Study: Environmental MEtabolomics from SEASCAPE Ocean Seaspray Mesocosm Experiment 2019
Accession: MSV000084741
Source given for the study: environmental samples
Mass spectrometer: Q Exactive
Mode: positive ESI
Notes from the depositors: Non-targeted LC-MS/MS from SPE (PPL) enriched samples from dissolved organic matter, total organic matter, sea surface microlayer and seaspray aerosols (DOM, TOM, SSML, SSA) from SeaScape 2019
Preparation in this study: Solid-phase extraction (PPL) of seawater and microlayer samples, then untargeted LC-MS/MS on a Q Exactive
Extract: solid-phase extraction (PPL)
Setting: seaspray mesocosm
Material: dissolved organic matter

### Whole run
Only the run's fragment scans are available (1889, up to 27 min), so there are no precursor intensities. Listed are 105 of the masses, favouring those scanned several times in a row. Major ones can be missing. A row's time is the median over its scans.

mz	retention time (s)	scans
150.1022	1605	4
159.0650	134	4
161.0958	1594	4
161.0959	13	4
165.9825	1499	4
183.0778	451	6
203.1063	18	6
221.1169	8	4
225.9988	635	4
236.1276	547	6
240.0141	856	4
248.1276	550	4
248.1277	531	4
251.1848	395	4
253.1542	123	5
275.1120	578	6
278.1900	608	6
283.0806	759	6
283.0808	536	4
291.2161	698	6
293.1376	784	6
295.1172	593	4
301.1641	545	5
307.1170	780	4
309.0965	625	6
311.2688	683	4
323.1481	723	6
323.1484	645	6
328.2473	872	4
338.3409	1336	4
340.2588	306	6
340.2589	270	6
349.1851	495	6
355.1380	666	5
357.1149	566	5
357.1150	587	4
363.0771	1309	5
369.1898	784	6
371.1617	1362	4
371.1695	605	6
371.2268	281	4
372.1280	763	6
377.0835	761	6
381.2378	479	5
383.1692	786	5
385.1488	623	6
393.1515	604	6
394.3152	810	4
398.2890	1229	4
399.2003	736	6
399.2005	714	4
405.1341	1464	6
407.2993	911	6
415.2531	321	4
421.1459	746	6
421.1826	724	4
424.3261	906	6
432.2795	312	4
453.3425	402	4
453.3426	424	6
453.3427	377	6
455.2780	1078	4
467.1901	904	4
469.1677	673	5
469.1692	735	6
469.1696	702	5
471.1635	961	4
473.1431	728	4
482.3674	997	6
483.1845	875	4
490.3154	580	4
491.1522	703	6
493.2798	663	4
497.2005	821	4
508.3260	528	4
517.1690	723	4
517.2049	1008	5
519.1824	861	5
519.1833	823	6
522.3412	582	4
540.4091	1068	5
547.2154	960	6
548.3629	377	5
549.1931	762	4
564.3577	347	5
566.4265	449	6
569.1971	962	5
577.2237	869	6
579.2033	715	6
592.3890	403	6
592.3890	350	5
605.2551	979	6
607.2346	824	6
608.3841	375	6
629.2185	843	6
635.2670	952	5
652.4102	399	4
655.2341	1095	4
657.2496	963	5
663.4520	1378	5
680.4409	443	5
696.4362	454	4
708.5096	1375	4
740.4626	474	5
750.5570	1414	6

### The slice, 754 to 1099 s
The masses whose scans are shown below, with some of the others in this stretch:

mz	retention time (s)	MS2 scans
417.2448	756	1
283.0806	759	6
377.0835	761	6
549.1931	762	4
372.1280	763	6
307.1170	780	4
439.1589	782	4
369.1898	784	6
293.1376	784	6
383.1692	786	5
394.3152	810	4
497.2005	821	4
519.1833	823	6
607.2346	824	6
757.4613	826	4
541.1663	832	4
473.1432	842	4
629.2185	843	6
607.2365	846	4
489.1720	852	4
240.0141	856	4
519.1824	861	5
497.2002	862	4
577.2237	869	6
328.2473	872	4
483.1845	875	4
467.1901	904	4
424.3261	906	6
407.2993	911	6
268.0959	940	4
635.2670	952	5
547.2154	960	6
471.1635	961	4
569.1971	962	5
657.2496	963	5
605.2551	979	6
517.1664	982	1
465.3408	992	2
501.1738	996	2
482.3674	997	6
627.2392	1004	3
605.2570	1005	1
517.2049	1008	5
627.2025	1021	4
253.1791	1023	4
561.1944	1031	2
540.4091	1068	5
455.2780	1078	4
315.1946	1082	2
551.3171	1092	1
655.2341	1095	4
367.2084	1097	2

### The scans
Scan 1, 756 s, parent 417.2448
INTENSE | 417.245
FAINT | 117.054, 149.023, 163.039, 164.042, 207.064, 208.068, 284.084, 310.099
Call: Ion formula probably C19H38NaO8+. Another ion of the same compound would help confirm this.

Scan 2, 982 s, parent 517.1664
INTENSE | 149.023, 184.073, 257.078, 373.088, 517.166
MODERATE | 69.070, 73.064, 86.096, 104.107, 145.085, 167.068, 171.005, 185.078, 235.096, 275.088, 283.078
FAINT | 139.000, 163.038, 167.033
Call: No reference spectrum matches. Formula: undetermined. By mass alone: 145.085 C7H13O3+, 104.107 C5H14NO+, 86.096 C5H12N+, 73.064 C4H9O+, 69.070 C5H9+.

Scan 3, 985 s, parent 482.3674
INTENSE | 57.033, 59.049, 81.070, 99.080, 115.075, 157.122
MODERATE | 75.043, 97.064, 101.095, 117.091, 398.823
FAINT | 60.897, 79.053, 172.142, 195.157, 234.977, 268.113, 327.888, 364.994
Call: Likely formula C24H48O8 ([M+NH4]+, ion C24H52NO8+). Class: Organooxygen compounds.
Assigned peaks: 57.033 C3H5O+; 59.049 C3H7O+; 75.043 C3H7O2+; 79.053 C6H7+; 81.070 C6H9+; 97.064 C6H9O+; 99.080 C6H11O+; 101.095 C6H13O+; 115.075 C6H11O2+; 117.091 C6H13O2+; 157.122 C9H17O2+
Structure candidates for C24H48O8 [M+NH4]+, most likely first: C=CCOCC(C)OCC(C)OCC(C)OCC(C)OCC(C)OCC(C)OCC(C)O (in silico) (22%); other (78%)

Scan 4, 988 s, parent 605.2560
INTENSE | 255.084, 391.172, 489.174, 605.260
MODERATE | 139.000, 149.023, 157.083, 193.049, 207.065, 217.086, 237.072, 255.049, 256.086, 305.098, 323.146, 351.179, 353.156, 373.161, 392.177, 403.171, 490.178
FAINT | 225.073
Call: Ion formula probably C31H41O12+. A better scan would help confirm this.

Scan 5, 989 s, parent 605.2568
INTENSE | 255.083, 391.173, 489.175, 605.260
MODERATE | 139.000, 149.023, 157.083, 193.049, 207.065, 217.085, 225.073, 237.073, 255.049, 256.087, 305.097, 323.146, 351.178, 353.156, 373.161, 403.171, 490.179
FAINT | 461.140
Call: Ion formula probably C31H41O12+. A better scan would help confirm this.

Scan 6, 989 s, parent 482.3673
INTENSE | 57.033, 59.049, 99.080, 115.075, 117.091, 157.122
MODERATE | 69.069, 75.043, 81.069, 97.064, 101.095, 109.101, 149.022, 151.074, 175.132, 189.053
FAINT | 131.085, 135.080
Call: Likely formula C24H48O8 ([M+NH4]+, ion C24H52NO8+). Class: Organooxygen compounds.
Assigned peaks: 57.033 C3H5O+; 59.049 C3H7O+; 69.069 C5H9+; 75.043 C3H7O2+; 81.069 C6H9+; 97.064 C6H9O+; 99.080 C6H11O+; 101.095 C6H13O+; 109.101 C8H13+; 115.075 C6H11O2+; 117.091 C6H13O2+; 131.085 C10H11+; 135.080 C9H11O+; 149.022 C8H5O3+; 151.074 C9H11O2+; 157.122 C9H17O2+; 175.132 C9H19O3+
Structure candidates for C24H48O8 [M+NH4]+, most likely first: C=CCOCC(C)OCC(C)OCC(C)OCC(C)OCC(C)OCC(C)OCC(C)O (in silico) (22%); other (78%)

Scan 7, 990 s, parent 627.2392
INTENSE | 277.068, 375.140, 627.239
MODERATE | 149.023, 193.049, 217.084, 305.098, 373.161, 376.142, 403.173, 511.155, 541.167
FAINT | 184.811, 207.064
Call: Likely formula C31H40O12 ([M+Na]+, ion C31H40NaO12+).
Assigned peaks: 149.023 C8H5O3+; 193.049 C10H9O4+; 207.064 C11H11O4+; 277.068 C12H14NaO6+; 305.098 C14H18NaO6+; 373.161 C19H26NaO6+; 375.140 C18H24NaO7+; 403.173 C22H27O7+; 511.155 C25H28NaO10+ (C6H12O2 lost); 541.167 C26H30NaO11+ (C5H10O lost); 627.239 C31H40NaO12+ precursor

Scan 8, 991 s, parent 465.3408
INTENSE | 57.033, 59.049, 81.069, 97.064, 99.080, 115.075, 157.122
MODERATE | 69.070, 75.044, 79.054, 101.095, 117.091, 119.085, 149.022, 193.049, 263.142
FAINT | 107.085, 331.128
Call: Likely formula C24H48O8 ([M+H]+, ion C24H49O8+). Class: Organooxygen compounds.
Assigned peaks: 57.033 C3H5O+; 59.049 C3H7O+; 69.070 C5H9+; 75.044 C3H7O2+; 79.054 C6H7+; 81.069 C6H9+; 97.064 C6H9O+; 99.080 C6H11O+; 101.095 C6H13O+; 107.085 C8H11+; 115.075 C6H11O2+; 117.091 C6H13O2+; 119.085 C9H11+; 149.022 C8H5O3+; 157.122 C9H17O2+
Structure candidates, most likely first: C=CCOCC(C)OCC(C)OCC(C)OCC(C)OCC(C)OCC(C)OCC(C)O as [M+H]+ (in silico) (16%); PPG (8), CC(O)COC(C)COC(C)COC(C)COC(C)COC(C)COC(C)COC(C)CO as [M+H-H2O]+ (10%); other (74%)

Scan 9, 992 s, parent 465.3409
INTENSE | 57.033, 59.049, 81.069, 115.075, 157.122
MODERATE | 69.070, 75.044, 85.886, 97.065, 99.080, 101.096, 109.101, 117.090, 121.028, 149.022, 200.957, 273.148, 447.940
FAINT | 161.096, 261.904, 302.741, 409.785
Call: Likely formula C24H48O8 ([M+H]+, ion C24H49O8+). Class: Organooxygen compounds.
Assigned peaks: 57.033 C3H5O+; 59.049 C3H7O+; 69.070 C5H9+; 75.044 C3H7O2+; 81.069 C6H9+; 97.065 C6H9O+; 99.080 C6H11O+; 101.096 C6H13O+; 109.101 C8H13+; 115.075 C6H11O2+; 117.090 C6H13O2+; 121.028 C7H5O2+; 149.022 C8H5O3+; 157.122 C9H17O2+; 161.096 C11H13O+
Structure candidates, most likely first: C=CCOCC(C)OCC(C)OCC(C)OCC(C)OCC(C)OCC(C)OCC(C)O as [M+H]+ (in silico) (16%); PPG (8), CC(O)COC(C)COC(C)COC(C)COC(C)COC(C)COC(C)COC(C)CO as [M+H-H2O]+ (10%); other (74%)

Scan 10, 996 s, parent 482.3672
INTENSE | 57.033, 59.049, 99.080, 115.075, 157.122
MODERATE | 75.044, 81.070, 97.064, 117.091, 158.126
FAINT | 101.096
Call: Likely formula C24H48O8 ([M+NH4]+, ion C24H52NO8+).
Assigned peaks: 57.033 C3H5O+; 59.049 C3H7O+; 75.044 C3H7O2+; 81.070 C6H9+; 97.064 C6H9O+; 99.080 C6H11O+; 101.096 C6H13O+; 115.075 C6H11O2+; 117.091 C6H13O2+; 157.122 C9H17O2+
Structure candidates for C24H48O8 [M+NH4]+, most likely first: C=CCOCC(C)OCC(C)OCC(C)OCC(C)OCC(C)OCC(C)OCC(C)O (in silico) (22%); other (78%)

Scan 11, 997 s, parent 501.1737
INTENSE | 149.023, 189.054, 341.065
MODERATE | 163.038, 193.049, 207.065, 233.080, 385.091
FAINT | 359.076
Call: Likely formula C26H28O10 ([M+H]+, ion C26H29O10+).
Assigned peaks: 149.023 C8H5O3+; 163.038 C9H7O3+; 189.054 C11H9O3+; 193.049 C10H9O4+; 207.065 C11H11O4+; 233.080 C13H13O4+; 341.065 C18H13O7+ (C8H16O3 lost); 359.076 C18H15O8+ (C8H14O2 lost); 385.091 C20H17O8+ (C6H12O2 lost)

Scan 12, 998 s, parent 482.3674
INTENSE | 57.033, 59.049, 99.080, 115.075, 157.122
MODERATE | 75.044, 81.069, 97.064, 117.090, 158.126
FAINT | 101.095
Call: Likely formula C24H48O8 ([M+NH4]+, ion C24H52NO8+). Class: Organooxygen compounds.
Assigned peaks: 57.033 C3H5O+; 59.049 C3H7O+; 75.044 C3H7O2+; 81.069 C6H9+; 97.064 C6H9O+; 99.080 C6H11O+; 101.095 C6H13O+; 115.075 C6H11O2+; 117.090 C6H13O2+; 157.122 C9H17O2+
Structure candidates for C24H48O8 [M+NH4]+, most likely first: C=CCOCC(C)OCC(C)OCC(C)OCC(C)OCC(C)OCC(C)OCC(C)O (in silico) (22%); other (78%)

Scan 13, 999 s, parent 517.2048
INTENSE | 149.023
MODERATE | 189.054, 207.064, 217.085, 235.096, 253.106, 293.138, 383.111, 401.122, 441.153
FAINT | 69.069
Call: Likely formula C27H32O10 ([M+H]+, ion C27H33O10+).
Assigned peaks: 69.069 C5H9+; 149.023 C8H5O3+; 189.054 C11H9O3+; 207.064 C11H11O4+; 217.085 C13H13O3+; 235.096 C13H15O4+; 253.106 C13H17O5+; 293.138 C16H21O5+; 383.111 C21H19O7+ (C6H14O3 lost); 401.122 C21H21O8+ (C6H12O2 lost); 441.153 C24H25O8+ (C3H8O2 lost)

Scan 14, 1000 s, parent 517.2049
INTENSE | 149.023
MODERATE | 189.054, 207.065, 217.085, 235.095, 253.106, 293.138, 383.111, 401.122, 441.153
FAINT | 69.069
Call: Likely formula C27H32O10 ([M+H]+, ion C27H33O10+).
Assigned peaks: 69.069 C5H9+; 149.023 C8H5O3+; 189.054 C11H9O3+; 207.065 C11H11O4+; 217.085 C13H13O3+; 235.095 C13H15O4+; 253.106 C13H17O5+; 293.138 C16H21O5+; 383.111 C21H19O7+ (C6H14O3 lost); 401.122 C21H21O8+ (C6H12O2 lost); 441.153 C24H25O8+ (C3H8O2 lost)

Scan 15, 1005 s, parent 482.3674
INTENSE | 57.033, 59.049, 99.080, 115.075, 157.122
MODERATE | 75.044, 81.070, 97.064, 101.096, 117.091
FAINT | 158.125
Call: Likely formula C24H48O8 ([M+NH4]+, ion C24H52NO8+). Class: Organooxygen compounds.
Assigned peaks: 57.033 C3H5O+; 59.049 C3H7O+; 75.044 C3H7O2+; 81.070 C6H9+; 97.064 C6H9O+; 99.080 C6H11O+; 101.096 C6H13O+; 115.075 C6H11O2+; 117.091 C6H13O2+; 157.122 C9H17O2+
Structure candidates for C24H48O8 [M+NH4]+, most likely first: C=CCOCC(C)OCC(C)OCC(C)OCC(C)OCC(C)OCC(C)OCC(C)O (in silico) (22%); other (78%)

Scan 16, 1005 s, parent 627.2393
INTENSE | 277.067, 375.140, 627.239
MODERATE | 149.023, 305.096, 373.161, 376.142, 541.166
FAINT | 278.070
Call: Likely formula C31H40O12 ([M+Na]+, ion C31H40NaO12+).
Assigned peaks: 149.023 C8H5O3+; 277.067 C12H14NaO6+; 373.161 C19H26NaO6+; 375.140 C18H24NaO7+; 541.166 C26H30NaO11+ (C5H10O lost); 627.239 C31H40NaO12+ precursor

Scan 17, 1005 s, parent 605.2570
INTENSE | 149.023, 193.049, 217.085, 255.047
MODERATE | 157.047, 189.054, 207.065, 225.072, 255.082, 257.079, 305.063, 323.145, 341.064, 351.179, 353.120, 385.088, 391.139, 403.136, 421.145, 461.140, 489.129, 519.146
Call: This mass peaks at the same time as that of scan 7, and the two masses fit one molecule, C31H40O12, as [M+Na]+ there and [M+H]+ here. So this ion is probably C31H41O12+.
Assigned peaks: 149.023 C8H5O3+; 189.054 C11H9O3+; 193.049 C10H9O4+; 207.065 C11H11O4+; 217.085 C13H13O3+; 257.079 C15H13O4+; 341.064 C18H13O7+; 351.179 C19H27O6+; 391.139 C20H23O8+; 403.136 C21H23O8+

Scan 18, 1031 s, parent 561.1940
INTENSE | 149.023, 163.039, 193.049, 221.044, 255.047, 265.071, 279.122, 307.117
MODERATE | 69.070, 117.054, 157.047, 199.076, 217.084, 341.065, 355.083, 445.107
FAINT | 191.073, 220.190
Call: Likely formula C28H32O12 ([M+H]+, ion C28H33O12+). Class: Carboxylic acids and derivatives.
Assigned peaks: 69.070 C5H9+; 117.054 C5H9O3+; 149.023 C8H5O3+; 163.039 C9H7O3+; 193.049 C10H9O4+; 221.044 C11H9O5+; 265.071 C13H13O6+; 279.122 C15H19O5+; 307.117 C16H19O6+; 341.065 C18H13O7+

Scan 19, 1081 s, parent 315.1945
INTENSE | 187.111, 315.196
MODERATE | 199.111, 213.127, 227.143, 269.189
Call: Level 2: 1,4a-dimethyl-9-oxo-7-propan-2-yl-3,4,10,10a-tetrahydro-2H-phenanthrene-1-carboxylic acid | C20H26O3 | [M+H]+ | CC(C)c1ccc2c(c1)C(=O)CC1C(C)(C(=O)O)CCCC21C.
Assigned peaks: 187.111 C13H15O+ (C7H12O2 lost); 199.111 C14H15O+ (C6H12O2 lost); 213.127 C15H17O+ (C5H10O2 lost); 227.143 C16H19O+ (C4H8O2 lost); 269.189 C19H25O+ (CH2O2 lost); 315.196 C20H27O3+ precursor

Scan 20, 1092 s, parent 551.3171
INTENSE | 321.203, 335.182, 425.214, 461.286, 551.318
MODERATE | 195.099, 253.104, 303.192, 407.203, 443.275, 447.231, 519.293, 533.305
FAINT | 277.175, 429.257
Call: Likely formula C28H48O9 ([M+Na]+, ion C28H48NaO9+).
Assigned peaks: 195.099 C9H16NaO3+; 253.104 C11H18NaO5+; 303.192 C17H28NaO3+; 321.203 C17H30NaO4+; 335.182 C17H28NaO5+; 407.203 C20H32NaO7+ (C8H16O2 lost); 425.214 C20H34NaO8+ (C8H14O lost); 443.275 C25H40NaO5+ (C3H8O4 lost); 461.286 C25H42NaO6+ (C3H6O3 lost); 519.293 C27H44NaO8+ (CH4O lost); 533.305 C28H46NaO8+ (H2O lost); 551.318 C28H48NaO9+ precursor

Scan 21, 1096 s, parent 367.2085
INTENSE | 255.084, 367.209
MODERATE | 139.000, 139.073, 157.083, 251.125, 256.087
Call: Likely formula C18H32O6 ([M+Na]+, ion C18H32NaO6+). Class: Fatty Acyls.
Assigned peaks: 139.000 C4H4NaO4+; 139.073 C6H12NaO2+; 157.083 C6H14NaO3+; 251.125 C12H20NaO4+ (C6H12O2 lost); 255.084 C10H16NaO6+ (C8H16 lost); 367.209 C18H32NaO6+ precursor

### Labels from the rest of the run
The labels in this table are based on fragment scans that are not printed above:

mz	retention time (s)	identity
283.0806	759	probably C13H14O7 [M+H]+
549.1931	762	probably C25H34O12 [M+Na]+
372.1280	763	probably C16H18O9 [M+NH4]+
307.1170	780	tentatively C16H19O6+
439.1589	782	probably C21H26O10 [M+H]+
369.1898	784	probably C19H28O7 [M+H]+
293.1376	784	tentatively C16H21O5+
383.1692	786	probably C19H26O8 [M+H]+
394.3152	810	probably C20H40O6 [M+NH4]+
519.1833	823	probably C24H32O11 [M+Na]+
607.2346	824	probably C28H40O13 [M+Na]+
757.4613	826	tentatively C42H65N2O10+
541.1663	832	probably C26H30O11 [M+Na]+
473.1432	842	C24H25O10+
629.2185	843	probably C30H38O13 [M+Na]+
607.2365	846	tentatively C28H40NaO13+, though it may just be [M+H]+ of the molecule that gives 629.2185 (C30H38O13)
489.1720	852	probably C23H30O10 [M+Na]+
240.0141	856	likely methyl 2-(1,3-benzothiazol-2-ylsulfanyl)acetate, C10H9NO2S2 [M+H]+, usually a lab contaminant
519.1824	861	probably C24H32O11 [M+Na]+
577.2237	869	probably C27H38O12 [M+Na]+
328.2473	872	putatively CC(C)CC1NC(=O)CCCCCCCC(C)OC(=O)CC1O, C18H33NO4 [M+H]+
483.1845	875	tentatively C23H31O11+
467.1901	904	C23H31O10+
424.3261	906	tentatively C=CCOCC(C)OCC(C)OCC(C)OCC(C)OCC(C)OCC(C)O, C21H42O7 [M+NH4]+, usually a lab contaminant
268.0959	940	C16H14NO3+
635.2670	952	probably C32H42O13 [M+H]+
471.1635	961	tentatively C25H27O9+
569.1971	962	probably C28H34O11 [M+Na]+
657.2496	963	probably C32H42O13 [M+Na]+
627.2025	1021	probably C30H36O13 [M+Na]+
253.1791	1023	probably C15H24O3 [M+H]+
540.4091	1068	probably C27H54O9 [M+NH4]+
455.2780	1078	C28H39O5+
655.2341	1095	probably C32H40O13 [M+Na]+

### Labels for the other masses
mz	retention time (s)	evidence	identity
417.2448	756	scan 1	tentatively C19H38NaO8+
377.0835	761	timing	probably [M+Na]+ of the molecule that gives 372.1280 (C16H18O9)
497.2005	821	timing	probably [M+H]+ of the molecule that gives 519.1833 (C24H32O11)
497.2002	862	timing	probably [M+H]+ of the molecule that gives 519.1824 (C24H32O11)
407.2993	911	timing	probably [M+H]+ of the molecule that gives 424.3261 (tentatively C=CCOCC(C)OCC(C)OCC(C)OCC(C)OCC(C)OCC(C)O), usually a lab contaminant
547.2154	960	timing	probably [M+H]+ of the molecule that gives 569.1971 (C28H34O11)
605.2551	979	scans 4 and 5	tentatively C31H41O12+
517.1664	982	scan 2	unknown
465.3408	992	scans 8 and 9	probably C24H48O8 [M+H]+
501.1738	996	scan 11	probably C26H28O10 [M+H]+
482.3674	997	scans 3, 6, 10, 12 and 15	probably C24H48O8 [M+NH4]+
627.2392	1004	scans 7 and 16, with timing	probably [M+Na]+ of the molecule that gives 605.2570 (C31H40O12)
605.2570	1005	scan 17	probably C31H40O12 [M+H]+
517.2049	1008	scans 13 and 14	probably C27H32O10 [M+H]+
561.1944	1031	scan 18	probably C28H32O12 [M+H]+
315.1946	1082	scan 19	putatively 1,4a-dimethyl-9-oxo-7-propan-2-yl-3,4,10,10a-tetrahydro-2H-phenanthrene-1-carboxylic acid, C20H26O3 [M+H]+
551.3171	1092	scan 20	probably C28H48O9 [M+Na]+
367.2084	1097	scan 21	probably C18H32O6 [M+Na]+

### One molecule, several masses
- At 763 s, 2 masses probably come from one molecule, C16H18O9: 372.1280 [M+NH4]+ and 377.0835 [M+Na]+.
- At 823 s, 2 masses probably come from one molecule, C24H32O11: 519.1833 [M+Na]+ and 497.2005 [M+H]+.
- At 861 s, 2 masses probably come from one molecule, C24H32O11: 519.1824 [M+Na]+ and 497.2002 [M+H]+.
- At 906 s, 2 masses probably come from one molecule, tentatively C=CCOCC(C)OCC(C)OCC(C)OCC(C)OCC(C)OCC(C)O (C21H42O7), usually a lab contaminant: 424.3261 [M+NH4]+ and 407.2993 [M+H]+.
- At 962 s, 2 masses probably come from one molecule, C28H34O11: 569.1971 [M+Na]+ and 547.2154 [M+H]+.
- At 1005 s, 2 masses probably come from one molecule, C31H40O12: 605.2570 [M+H]+ and 627.2392 [M+Na]+.